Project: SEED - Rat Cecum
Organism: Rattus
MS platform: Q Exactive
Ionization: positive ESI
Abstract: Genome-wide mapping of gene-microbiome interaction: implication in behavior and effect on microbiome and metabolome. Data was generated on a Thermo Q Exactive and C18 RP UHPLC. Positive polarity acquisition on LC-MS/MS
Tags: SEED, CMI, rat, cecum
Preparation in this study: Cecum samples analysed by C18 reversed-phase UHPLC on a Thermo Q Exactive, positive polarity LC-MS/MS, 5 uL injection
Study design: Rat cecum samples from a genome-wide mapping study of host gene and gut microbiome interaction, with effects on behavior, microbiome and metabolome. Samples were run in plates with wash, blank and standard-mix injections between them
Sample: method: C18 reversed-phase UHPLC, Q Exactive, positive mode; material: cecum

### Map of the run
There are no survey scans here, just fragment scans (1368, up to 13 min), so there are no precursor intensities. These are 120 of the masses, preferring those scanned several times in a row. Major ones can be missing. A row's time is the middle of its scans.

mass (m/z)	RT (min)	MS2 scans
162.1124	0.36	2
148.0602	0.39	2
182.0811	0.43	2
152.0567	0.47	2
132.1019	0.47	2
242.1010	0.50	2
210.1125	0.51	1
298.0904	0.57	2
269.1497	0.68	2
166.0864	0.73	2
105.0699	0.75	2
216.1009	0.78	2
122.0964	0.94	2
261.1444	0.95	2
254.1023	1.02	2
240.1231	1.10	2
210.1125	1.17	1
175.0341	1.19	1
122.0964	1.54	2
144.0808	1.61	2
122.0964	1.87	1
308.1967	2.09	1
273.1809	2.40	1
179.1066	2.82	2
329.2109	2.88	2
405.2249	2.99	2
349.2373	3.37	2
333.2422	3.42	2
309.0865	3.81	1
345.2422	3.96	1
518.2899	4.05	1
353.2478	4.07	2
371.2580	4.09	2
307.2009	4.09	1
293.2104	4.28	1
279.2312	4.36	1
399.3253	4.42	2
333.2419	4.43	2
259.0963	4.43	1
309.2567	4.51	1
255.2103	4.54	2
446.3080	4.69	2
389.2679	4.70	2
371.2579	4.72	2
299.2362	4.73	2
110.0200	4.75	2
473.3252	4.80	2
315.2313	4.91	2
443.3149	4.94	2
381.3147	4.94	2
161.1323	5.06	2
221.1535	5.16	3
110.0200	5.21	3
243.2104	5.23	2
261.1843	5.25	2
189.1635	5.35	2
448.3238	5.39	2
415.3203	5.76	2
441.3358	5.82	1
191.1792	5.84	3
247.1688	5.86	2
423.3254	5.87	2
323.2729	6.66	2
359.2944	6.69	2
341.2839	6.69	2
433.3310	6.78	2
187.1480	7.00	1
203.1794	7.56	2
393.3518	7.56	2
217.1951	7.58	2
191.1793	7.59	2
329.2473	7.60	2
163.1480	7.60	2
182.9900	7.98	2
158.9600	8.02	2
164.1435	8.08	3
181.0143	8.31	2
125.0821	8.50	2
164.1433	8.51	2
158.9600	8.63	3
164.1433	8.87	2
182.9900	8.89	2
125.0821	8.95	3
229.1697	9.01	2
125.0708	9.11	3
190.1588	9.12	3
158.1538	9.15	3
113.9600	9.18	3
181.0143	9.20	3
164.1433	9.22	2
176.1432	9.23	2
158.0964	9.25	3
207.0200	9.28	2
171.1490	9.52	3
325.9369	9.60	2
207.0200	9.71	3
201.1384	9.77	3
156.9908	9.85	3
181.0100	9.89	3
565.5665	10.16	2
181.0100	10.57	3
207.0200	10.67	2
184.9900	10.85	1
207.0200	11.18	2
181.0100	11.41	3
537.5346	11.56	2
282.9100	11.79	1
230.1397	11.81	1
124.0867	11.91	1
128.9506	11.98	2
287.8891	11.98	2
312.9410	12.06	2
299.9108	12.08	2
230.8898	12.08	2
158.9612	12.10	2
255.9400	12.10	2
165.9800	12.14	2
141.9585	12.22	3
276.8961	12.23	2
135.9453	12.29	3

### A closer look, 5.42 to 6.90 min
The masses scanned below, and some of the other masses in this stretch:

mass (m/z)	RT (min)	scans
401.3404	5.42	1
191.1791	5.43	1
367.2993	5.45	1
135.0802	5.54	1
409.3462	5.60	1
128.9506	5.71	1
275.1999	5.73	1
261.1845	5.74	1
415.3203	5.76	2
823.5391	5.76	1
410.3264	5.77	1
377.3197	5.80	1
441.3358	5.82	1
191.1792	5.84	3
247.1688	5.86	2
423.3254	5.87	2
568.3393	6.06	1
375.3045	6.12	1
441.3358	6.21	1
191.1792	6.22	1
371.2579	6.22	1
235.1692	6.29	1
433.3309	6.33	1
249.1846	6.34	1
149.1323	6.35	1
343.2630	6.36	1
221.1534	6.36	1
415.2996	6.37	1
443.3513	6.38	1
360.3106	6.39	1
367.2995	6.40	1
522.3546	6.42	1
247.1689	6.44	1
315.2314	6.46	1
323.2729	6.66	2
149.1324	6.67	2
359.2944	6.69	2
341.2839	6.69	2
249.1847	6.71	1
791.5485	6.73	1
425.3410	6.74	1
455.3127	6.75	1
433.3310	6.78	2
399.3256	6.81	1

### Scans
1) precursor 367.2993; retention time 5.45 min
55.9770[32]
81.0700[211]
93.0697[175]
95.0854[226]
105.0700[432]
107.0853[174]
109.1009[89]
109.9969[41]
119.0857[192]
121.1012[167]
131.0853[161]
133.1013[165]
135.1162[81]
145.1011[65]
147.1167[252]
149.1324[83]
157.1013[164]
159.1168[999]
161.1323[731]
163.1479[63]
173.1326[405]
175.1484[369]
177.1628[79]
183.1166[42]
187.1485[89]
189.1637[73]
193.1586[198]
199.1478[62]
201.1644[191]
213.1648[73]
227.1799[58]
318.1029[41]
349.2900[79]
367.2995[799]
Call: Composition C26H39O+; not identified further. Estimated probability 0.94.
Peaks: m/z 81.0700 C6H9+; m/z 93.0697 C7H9+; m/z 95.0854 C7H11+; m/z 105.0700 C8H9+; m/z 107.0853 C8H11+; m/z 109.1009 C8H13+; m/z 119.0857 C9H11+; m/z 121.1012 C9H13+; m/z 131.0853 C10H11+; m/z 133.1013 C10H13+; m/z 135.1162 C10H15+; m/z 145.1011 C11H13+; m/z 147.1167 C11H15+; m/z 149.1324 C11H17+; m/z 157.1013 C12H13+; m/z 159.1168 C12H15+; m/z 161.1323 C12H17+; m/z 163.1479 C12H19+; m/z 173.1326 C13H17+; m/z 175.1484 C13H19+; m/z 177.1628 C13H21+; m/z 183.1166 C14H15+; m/z 187.1485 C14H19+; m/z 189.1637 C14H21+; m/z 193.1586 C13H21O+; m/z 199.1478 C15H19+; m/z 201.1644 C15H21+; m/z 227.1799 C17H23+; m/z 349.2900 C26H37+ loss of H2O; m/z 367.2995 C26H39O+ (precursor)

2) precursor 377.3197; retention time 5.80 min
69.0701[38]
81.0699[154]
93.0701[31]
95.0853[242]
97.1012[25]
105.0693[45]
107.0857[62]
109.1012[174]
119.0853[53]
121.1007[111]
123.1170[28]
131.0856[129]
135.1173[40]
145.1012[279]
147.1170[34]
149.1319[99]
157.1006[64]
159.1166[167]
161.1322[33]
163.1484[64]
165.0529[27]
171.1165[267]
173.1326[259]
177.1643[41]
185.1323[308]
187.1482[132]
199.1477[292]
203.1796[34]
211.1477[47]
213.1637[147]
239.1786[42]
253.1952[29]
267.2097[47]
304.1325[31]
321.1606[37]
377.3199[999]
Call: Tentative composition C28H41+. Estimated probability 0.74.
Peaks: m/z 69.0701 C5H9+; m/z 81.0699 C6H9+; m/z 93.0701 C7H9+; m/z 95.0853 C7H11+; m/z 97.1012 C7H13+; m/z 105.0693 C8H9+; m/z 107.0857 C8H11+; m/z 109.1012 C8H13+; m/z 119.0853 C9H11+; m/z 121.1007 C9H13+; m/z 123.1170 C9H15+; m/z 131.0856 C10H11+; m/z 135.1173 C10H15+; m/z 145.1012 C11H13+; m/z 147.1170 C11H15+; m/z 149.1319 C11H17+; m/z 157.1006 C12H13+; m/z 159.1166 C12H15+; m/z 161.1322 C12H17+; m/z 163.1484 C12H19+; m/z 171.1165 C13H15+; m/z 173.1326 C13H17+; m/z 177.1643 C13H21+; m/z 185.1323 C14H17+; m/z 187.1482 C14H19+; m/z 199.1477 C15H19+; m/z 203.1796 C15H23+; m/z 211.1477 C16H19+; m/z 213.1637 C16H21+; m/z 239.1786 C18H23+; m/z 253.1952 C19H25+; m/z 267.2097 C20H27+; m/z 377.3199 C28H41+ (precursor)

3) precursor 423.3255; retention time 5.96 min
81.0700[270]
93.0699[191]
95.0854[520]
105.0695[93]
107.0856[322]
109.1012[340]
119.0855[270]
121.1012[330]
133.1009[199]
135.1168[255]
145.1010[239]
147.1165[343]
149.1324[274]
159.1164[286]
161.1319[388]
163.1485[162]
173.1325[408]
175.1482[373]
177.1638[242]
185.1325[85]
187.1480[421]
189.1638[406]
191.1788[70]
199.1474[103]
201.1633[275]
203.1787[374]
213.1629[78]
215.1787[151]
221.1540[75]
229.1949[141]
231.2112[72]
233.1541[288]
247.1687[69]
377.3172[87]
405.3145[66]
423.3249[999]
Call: Composition C29H43O2+; not identified further. Estimated probability 1.00.
Peaks: m/z 81.0700 C6H9+; m/z 93.0699 C7H9+; m/z 95.0854 C7H11+; m/z 105.0695 C8H9+; m/z 107.0856 C8H11+; m/z 109.1012 C8H13+; m/z 119.0855 C9H11+; m/z 121.1012 C9H13+; m/z 133.1009 C10H13+; m/z 135.1168 C10H15+; m/z 145.1010 C11H13+; m/z 147.1165 C11H15+; m/z 149.1324 C11H17+; m/z 159.1164 C12H15+; m/z 161.1319 C12H17+; m/z 163.1485 C12H19+; m/z 173.1325 C13H17+; m/z 175.1482 C13H19+; m/z 177.1638 C13H21+; m/z 185.1325 C14H17+; m/z 187.1480 C14H19+; m/z 189.1638 C14H21+; m/z 191.1788 C14H23+; m/z 199.1474 C15H19+; m/z 201.1633 C15H21+; m/z 203.1787 C15H23+; m/z 213.1629 C16H21+; m/z 215.1787 C16H23+; m/z 221.1540 C14H21O2+; m/z 229.1949 C17H25+; m/z 231.2112 C17H27+; m/z 233.1541 C15H21O2+; m/z 247.1687 C16H23O2+; m/z 405.3145 C29H41O+ loss of H2O; m/z 423.3249 C29H43O2+ (precursor)

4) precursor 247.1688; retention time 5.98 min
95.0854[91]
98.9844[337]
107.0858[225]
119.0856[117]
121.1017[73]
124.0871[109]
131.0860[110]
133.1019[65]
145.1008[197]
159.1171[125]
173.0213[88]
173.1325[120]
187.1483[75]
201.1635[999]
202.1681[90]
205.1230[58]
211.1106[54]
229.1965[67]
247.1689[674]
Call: Composition C16H23O2+; not identified further. Estimated probability 1.00.
Chance of each structure for C16H22O2 [M+H]+: C=C1CCCC2(C)CC3OC(=O)C4(CC4)C3CC12: 0.18; CC1=C2C3OC(=O)C(C)(C)C3CCC2(C)C=CC1: 0.03; none of these: 0.79
Peaks: m/z 95.0854 C7H11+; m/z 107.0858 C8H11+; m/z 119.0856 C9H11+; m/z 121.1017 C9H13+; m/z 131.0860 C10H11+; m/z 133.1019 C10H13+; m/z 145.1008 C11H13+; m/z 159.1171 C12H15+ loss of C4H8O2; m/z 173.1325 C13H17+ loss of C3H6O2; m/z 187.1483 C14H19+ loss of C2H4O2; m/z 201.1635 C15H21+ loss of CH2O2; m/z 205.1230 C13H17O2+ loss of C3H6; m/z 247.1689 C16H23O2+ (precursor)

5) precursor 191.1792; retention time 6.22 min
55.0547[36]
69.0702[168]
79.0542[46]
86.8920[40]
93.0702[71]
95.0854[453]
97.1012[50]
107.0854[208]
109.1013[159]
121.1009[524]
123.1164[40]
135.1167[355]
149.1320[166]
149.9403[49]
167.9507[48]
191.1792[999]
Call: Composition C14H23+; not identified further. Estimated probability 1.00.
Peaks: m/z 55.0547 C4H7+; m/z 69.0702 C5H9+; m/z 79.0542 C6H7+; m/z 93.0702 C7H9+ loss of C7H14; m/z 95.0854 C7H11+ loss of C7H12; m/z 97.1012 C7H13+ loss of C7H10; m/z 107.0854 C8H11+ loss of C6H12; m/z 109.1013 C8H13+ loss of C6H10; m/z 121.1009 C9H13+ loss of C5H10; m/z 123.1164 C9H15+ loss of C5H8; m/z 135.1167 C10H15+ loss of C4H8; m/z 149.1320 C11H17+ loss of C3H6; m/z 191.1792 C14H23+ (precursor)

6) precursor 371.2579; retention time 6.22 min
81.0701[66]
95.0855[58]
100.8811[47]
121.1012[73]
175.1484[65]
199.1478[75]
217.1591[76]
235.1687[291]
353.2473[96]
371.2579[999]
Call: Composition C24H35O3+; not identified further. Estimated probability 1.00. Class: Steroids and steroid derivatives.
Peaks: m/z 81.0701 C6H9+; m/z 95.0855 C7H11+; m/z 121.1012 C9H13+; m/z 175.1484 C13H19+; m/z 199.1478 C15H19+; m/z 217.1591 C15H21O+; m/z 235.1687 C15H23O2+; m/z 353.2473 C24H33O2+ loss of H2O; m/z 371.2579 C24H35O3+ (precursor)

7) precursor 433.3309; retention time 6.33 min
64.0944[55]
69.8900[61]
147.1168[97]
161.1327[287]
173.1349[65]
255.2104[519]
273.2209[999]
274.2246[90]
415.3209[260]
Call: Composition C27H45O4+; not identified further. Estimated probability 1.00.
Peaks: m/z 147.1168 C11H15+; m/z 161.1327 C12H17+; m/z 255.2104 C19H27+; m/z 273.2209 C19H29O+; m/z 415.3209 C27H43O3+ loss of H2O

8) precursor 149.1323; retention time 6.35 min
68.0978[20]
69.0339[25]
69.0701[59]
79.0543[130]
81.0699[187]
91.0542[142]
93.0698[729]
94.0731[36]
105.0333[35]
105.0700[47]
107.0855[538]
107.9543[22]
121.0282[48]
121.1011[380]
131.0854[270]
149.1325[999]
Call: Composition C11H17+; not identified further. Estimated probability 1.00.
Peaks: m/z 69.0701 C5H9+ loss of C6H8; m/z 79.0543 C6H7+ loss of C5H10; m/z 81.0699 C6H9+ loss of C5H8; m/z 91.0542 C7H7+ loss of C4H10; m/z 93.0698 C7H9+ loss of C4H8; m/z 105.0700 C8H9+ loss of C3H8; m/z 107.0855 C8H11+ loss of C3H6; m/z 121.1011 C9H13+ loss of C2H4; m/z 149.1325 C11H17+ (precursor)

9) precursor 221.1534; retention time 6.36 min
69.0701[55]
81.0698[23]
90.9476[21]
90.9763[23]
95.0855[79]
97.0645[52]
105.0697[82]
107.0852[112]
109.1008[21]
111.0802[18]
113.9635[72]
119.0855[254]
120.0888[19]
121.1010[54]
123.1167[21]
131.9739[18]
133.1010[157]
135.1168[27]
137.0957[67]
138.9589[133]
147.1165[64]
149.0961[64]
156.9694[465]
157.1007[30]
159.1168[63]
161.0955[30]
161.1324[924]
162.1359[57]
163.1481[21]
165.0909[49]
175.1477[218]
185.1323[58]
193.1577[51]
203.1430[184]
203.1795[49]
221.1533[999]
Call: Composition C14H21O2+; not identified further. Estimated probability 1.00.
Peaks: m/z 69.0701 C5H9+; m/z 95.0855 C7H11+; m/z 97.0645 C6H9O+; m/z 105.0697 C8H9+; m/z 107.0852 C8H11+; m/z 119.0855 C9H11+; m/z 121.1010 C9H13+; m/z 133.1010 C10H13+ loss of C4H8O2; m/z 137.0957 C9H13O+ loss of C5H8O; m/z 147.1165 C11H15+ loss of C3H6O2; m/z 149.0961 C10H13O+ loss of C4H8O; m/z 159.1168 C12H15+ loss of C2H6O2; m/z 161.1324 C12H17+ loss of C2H4O2; m/z 165.0909 C10H13O2+ loss of C4H8; m/z 175.1477 C13H19+ loss of CH2O2; m/z 185.1323 C14H17+ loss of 2 H2O; m/z 193.1577 C13H21O+ loss of CO; m/z 203.1430 C14H19O+ loss of H2O; m/z 221.1533 C14H21O2+ (precursor)

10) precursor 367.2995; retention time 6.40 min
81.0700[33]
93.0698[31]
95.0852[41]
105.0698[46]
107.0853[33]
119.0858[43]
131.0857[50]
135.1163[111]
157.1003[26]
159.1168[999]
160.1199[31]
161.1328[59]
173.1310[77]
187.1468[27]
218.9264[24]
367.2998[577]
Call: Tentative composition C26H39O+. Estimated probability 0.67.
Peaks: m/z 95.0852 C7H11+; m/z 105.0698 C8H9+; m/z 119.0858 C9H11+; m/z 131.0857 C10H11+; m/z 135.1163 C10H15+; m/z 159.1168 C12H15+; m/z 161.1328 C12H17+; m/z 367.2998 C26H39O+ (precursor)

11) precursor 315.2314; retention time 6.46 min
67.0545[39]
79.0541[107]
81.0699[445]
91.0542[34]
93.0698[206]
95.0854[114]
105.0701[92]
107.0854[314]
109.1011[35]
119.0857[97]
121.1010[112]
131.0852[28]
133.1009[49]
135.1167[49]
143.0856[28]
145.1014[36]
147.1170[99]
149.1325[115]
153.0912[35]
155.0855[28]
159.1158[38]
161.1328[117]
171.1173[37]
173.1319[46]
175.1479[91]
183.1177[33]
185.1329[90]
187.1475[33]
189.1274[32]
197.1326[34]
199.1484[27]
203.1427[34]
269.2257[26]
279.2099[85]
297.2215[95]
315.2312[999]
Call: Composition C21H31O2+; not identified further. Estimated probability 1.00. Class: Steroids and steroid derivatives.
Peaks: m/z 67.0545 C5H7+; m/z 79.0541 C6H7+; m/z 81.0699 C6H9+; m/z 91.0542 C7H7+; m/z 93.0698 C7H9+; m/z 95.0854 C7H11+; m/z 105.0701 C8H9+; m/z 107.0854 C8H11+; m/z 109.1011 C8H13+; m/z 119.0857 C9H11+; m/z 121.1010 C9H13+; m/z 131.0852 C10H11+; m/z 133.1009 C10H13+; m/z 135.1167 C10H15+; m/z 143.0856 C11H11+; m/z 145.1014 C11H13+; m/z 147.1170 C11H15+; m/z 149.1325 C11H17+; m/z 153.0912 C9H13O2+; m/z 155.0855 C12H11+; m/z 159.1158 C12H15+; m/z 161.1328 C12H17+; m/z 171.1173 C13H15+; m/z 173.1319 C13H17+; m/z 175.1479 C13H19+; m/z 183.1177 C14H15+; m/z 185.1329 C14H17+; m/z 187.1475 C14H19+; m/z 189.1274 C13H17O+; m/z 197.1326 C15H17+; m/z 199.1484 C15H19+; m/z 203.1427 C14H19O+; m/z 269.2257 C20H29+ loss of CH2O2; m/z 279.2099 C21H27+ loss of 2 H2O; m/z 297.2215 C21H29O+ loss of H2O; m/z 315.2312 C21H31O2+ (precursor)

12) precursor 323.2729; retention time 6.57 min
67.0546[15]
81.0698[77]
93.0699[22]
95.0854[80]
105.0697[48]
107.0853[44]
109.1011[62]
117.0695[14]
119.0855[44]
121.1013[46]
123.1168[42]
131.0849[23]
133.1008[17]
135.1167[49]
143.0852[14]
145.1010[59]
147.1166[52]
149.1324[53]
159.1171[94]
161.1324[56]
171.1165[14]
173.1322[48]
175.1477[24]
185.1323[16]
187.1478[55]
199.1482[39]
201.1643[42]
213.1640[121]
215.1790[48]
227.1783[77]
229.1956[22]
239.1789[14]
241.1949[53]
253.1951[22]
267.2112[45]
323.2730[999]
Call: Composition C24H35+; not identified further. Estimated probability 0.94.
Peaks: m/z 67.0546 C5H7+; m/z 81.0698 C6H9+; m/z 93.0699 C7H9+; m/z 95.0854 C7H11+; m/z 105.0697 C8H9+; m/z 107.0853 C8H11+; m/z 109.1011 C8H13+; m/z 117.0695 C9H9+; m/z 119.0855 C9H11+; m/z 121.1013 C9H13+; m/z 123.1168 C9H15+; m/z 131.0849 C10H11+; m/z 133.1008 C10H13+; m/z 135.1167 C10H15+; m/z 143.0852 C11H11+; m/z 145.1010 C11H13+; m/z 147.1166 C11H15+; m/z 149.1324 C11H17+; m/z 159.1171 C12H15+; m/z 161.1324 C12H17+; m/z 171.1165 C13H15+; m/z 173.1322 C13H17+; m/z 175.1477 C13H19+; m/z 185.1323 C14H17+; m/z 187.1478 C14H19+; m/z 199.1482 C15H19+; m/z 201.1643 C15H21+; m/z 213.1640 C16H21+; m/z 215.1790 C16H23+; m/z 227.1783 C17H23+ loss of C7H12; m/z 229.1956 C17H25+ loss of C7H10; m/z 239.1789 C18H23+ loss of C6H12; m/z 241.1949 C18H25+ loss of C6H10; m/z 253.1951 C19H25+ loss of C5H10; m/z 267.2112 C20H27+ loss of C4H8; m/z 323.2730 C24H35+ (precursor)

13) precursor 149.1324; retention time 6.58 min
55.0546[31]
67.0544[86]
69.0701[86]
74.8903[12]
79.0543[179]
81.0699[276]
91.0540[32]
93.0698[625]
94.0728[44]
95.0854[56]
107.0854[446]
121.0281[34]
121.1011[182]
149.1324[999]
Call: Composition C11H17+; not identified further. Estimated probability 1.00.
Peaks: m/z 55.0546 C4H7+ loss of C7H10; m/z 67.0544 C5H7+ loss of C6H10; m/z 69.0701 C5H9+ loss of C6H8; m/z 79.0543 C6H7+ loss of C5H10; m/z 81.0699 C6H9+ loss of C5H8; m/z 91.0540 C7H7+ loss of C4H10; m/z 93.0698 C7H9+ loss of C4H8; m/z 95.0854 C7H11+ loss of C4H6; m/z 107.0854 C8H11+ loss of C3H6; m/z 121.1011 C9H13+ loss of C2H4; m/z 149.1324 C11H17+ (precursor)

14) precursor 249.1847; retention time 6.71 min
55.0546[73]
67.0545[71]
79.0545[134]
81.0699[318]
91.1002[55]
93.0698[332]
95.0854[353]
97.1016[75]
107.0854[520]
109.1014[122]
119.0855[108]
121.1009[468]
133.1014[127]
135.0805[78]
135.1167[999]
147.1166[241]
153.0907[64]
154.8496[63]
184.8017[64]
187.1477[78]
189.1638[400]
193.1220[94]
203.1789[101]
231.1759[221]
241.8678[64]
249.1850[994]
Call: Composition C16H25O2+; not identified further. Estimated probability 1.00.
Peaks: m/z 55.0546 C4H7+; m/z 67.0545 C5H7+; m/z 79.0545 C6H7+; m/z 81.0699 C6H9+; m/z 93.0698 C7H9+; m/z 95.0854 C7H11+; m/z 97.1016 C7H13+; m/z 107.0854 C8H11+; m/z 109.1014 C8H13+; m/z 119.0855 C9H11+; m/z 121.1009 C9H13+; m/z 133.1014 C10H13+; m/z 135.0805 C9H11O+; m/z 135.1167 C10H15+; m/z 147.1166 C11H15+; m/z 153.0907 C9H13O2+ loss of C7H12; m/z 187.1477 C14H19+ loss of C2H6O2; m/z 189.1638 C14H21+ loss of C2H4O2; m/z 193.1220 C12H17O2+ loss of C4H8; m/z 203.1789 C15H23+ loss of CH2O2; m/z 249.1850 C16H25O2+ (precursor)

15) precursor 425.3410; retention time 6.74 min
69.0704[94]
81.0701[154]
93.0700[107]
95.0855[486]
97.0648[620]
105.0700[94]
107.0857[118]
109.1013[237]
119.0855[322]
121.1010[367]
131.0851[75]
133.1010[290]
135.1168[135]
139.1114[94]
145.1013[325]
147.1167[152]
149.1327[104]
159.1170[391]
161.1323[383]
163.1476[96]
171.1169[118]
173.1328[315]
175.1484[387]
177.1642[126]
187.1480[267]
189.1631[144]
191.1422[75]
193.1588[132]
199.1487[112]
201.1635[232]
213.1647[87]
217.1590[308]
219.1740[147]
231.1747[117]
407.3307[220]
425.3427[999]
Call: Composition C29H45O2+; not identified further. Estimated probability 1.00.
Peaks: m/z 69.0704 C5H9+; m/z 81.0701 C6H9+; m/z 93.0700 C7H9+; m/z 95.0855 C7H11+; m/z 97.0648 C6H9O+; m/z 105.0700 C8H9+; m/z 107.0857 C8H11+; m/z 109.1013 C8H13+; m/z 119.0855 C9H11+; m/z 121.1010 C9H13+; m/z 131.0851 C10H11+; m/z 133.1010 C10H13+; m/z 135.1168 C10H15+; m/z 139.1114 C9H15O+; m/z 145.1013 C11H13+; m/z 147.1167 C11H15+; m/z 149.1327 C11H17+; m/z 159.1170 C12H15+; m/z 161.1323 C12H17+; m/z 163.1476 C12H19+; m/z 171.1169 C13H15+; m/z 173.1328 C13H17+; m/z 175.1484 C13H19+; m/z 177.1642 C13H21+; m/z 187.1480 C14H19+; m/z 189.1631 C14H21+; m/z 191.1422 C13H19O+; m/z 193.1588 C13H21O+; m/z 199.1487 C15H19+; m/z 201.1635 C15H21+; m/z 217.1590 C15H21O+; m/z 219.1740 C15H23O+; m/z 231.1747 C16H23O+; m/z 407.3307 C29H43O+ loss of H2O; m/z 425.3427 C29H45O2+ (precursor)

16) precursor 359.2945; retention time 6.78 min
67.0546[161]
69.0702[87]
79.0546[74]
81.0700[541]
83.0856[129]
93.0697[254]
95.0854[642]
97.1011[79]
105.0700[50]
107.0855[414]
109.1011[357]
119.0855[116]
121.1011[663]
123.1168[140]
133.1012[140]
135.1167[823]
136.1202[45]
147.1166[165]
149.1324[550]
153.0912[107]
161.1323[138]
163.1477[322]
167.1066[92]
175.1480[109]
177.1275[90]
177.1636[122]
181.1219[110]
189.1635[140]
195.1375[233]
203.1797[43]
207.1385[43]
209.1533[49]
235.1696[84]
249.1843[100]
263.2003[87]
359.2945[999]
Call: [M+H-H2O]+, C24H40O3, CC(CCC(=O)O)C1CCC2C3CCC4CC(O)CCC4(C)C3CCC12C, Lithocholic acid [level 2].
Peaks: m/z 67.0546 C5H7+; m/z 69.0702 C5H9+; m/z 79.0546 C6H7+; m/z 81.0700 C6H9+; m/z 83.0856 C6H11+; m/z 93.0697 C7H9+; m/z 95.0854 C7H11+; m/z 97.1011 C7H13+; m/z 105.0700 C8H9+; m/z 107.0855 C8H11+; m/z 109.1011 C8H13+; m/z 119.0855 C9H11+; m/z 121.1011 C9H13+; m/z 123.1168 C9H15+; m/z 133.1012 C10H13+; m/z 135.1167 C10H15+; m/z 147.1166 C11H15+; m/z 149.1324 C11H17+; m/z 153.0912 C9H13O2+; m/z 161.1323 C12H17+; m/z 163.1477 C12H19+; m/z 167.1066 C10H15O2+; m/z 175.1480 C13H19+; m/z 177.1275 C12H17O+; m/z 177.1636 C13H21+; m/z 181.1219 C11H17O2+; m/z 189.1635 C14H21+; m/z 195.1375 C12H19O2+; m/z 203.1797 C15H23+; m/z 207.1385 C13H19O2+; m/z 209.1533 C13H21O2+; m/z 235.1696 C15H23O2+; m/z 249.1843 C16H25O2+; m/z 263.2003 C17H27O2+ loss of C7H12; m/z 359.2945 C24H39O2+ (precursor)

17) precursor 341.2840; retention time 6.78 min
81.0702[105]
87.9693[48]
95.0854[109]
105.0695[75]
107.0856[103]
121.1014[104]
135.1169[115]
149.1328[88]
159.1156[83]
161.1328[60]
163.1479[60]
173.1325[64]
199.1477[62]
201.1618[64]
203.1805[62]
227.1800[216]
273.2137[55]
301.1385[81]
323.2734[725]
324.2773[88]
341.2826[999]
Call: Composition C24H37O+; not identified further. Estimated probability 1.00. Class: Steroids and steroid derivatives.
Peaks: m/z 81.0702 C6H9+; m/z 95.0854 C7H11+; m/z 105.0695 C8H9+; m/z 107.0856 C8H11+; m/z 121.1014 C9H13+; m/z 135.1169 C10H15+; m/z 149.1328 C11H17+; m/z 161.1328 C12H17+; m/z 163.1479 C12H19+; m/z 173.1325 C13H17+; m/z 199.1477 C15H19+; m/z 227.1800 C17H23+; m/z 323.2734 C24H35+ loss of H2O; m/z 341.2826 C24H37O+ (precursor)

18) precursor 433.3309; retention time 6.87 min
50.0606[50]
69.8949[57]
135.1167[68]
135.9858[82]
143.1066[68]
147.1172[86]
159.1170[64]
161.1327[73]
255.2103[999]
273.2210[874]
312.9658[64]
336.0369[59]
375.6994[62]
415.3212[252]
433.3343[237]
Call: Composition C27H45O4+; not identified further. Estimated probability 1.00.
Peaks: m/z 135.1167 C10H15+; m/z 143.1066 C8H15O2+; m/z 147.1172 C11H15+; m/z 159.1170 C12H15+; m/z 161.1327 C12H17+; m/z 255.2103 C19H27+; m/z 273.2210 C19H29O+; m/z 415.3212 C27H43O3+ loss of H2O; m/z 433.3343 C27H45O4+ (precursor)

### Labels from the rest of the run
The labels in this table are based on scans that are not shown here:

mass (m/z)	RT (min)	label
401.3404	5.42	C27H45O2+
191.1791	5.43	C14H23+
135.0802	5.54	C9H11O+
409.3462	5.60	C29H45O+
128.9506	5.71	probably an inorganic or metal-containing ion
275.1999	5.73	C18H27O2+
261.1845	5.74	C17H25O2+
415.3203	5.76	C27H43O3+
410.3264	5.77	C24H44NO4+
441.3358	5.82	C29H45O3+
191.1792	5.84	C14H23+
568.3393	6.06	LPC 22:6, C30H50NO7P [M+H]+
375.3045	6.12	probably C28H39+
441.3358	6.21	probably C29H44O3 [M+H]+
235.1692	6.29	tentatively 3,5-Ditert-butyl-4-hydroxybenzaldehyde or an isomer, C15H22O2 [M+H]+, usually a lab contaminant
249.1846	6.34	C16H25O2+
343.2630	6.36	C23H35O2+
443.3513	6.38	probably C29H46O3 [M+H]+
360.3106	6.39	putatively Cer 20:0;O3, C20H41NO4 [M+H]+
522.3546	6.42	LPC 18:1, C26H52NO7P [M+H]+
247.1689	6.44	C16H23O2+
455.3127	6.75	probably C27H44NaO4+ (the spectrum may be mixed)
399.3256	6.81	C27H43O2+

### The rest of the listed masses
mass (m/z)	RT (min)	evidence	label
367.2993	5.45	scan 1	C26H39O+
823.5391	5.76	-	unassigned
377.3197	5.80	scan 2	tentatively C28H41+
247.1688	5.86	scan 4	C16H23O2+
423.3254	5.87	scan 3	C29H43O2+
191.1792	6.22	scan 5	C14H23+
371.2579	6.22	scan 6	C24H35O3+
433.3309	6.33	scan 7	C27H45O4+
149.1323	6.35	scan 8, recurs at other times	C11H17+ (perhaps background, or a peak's tail)
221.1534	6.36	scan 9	C14H21O2+
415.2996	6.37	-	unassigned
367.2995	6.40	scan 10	tentatively C26H39O+
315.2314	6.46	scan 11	C21H31O2+
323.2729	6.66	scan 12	C24H35+
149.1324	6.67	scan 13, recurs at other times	C11H17+ (perhaps background, or a peak's tail)
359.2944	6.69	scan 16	putatively Lithocholic acid, C24H40O3 [M+H-H2O]+
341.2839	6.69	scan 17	C24H37O+
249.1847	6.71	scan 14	C16H25O2+
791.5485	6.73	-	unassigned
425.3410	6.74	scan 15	C29H45O2+
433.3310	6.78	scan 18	C27H45O4+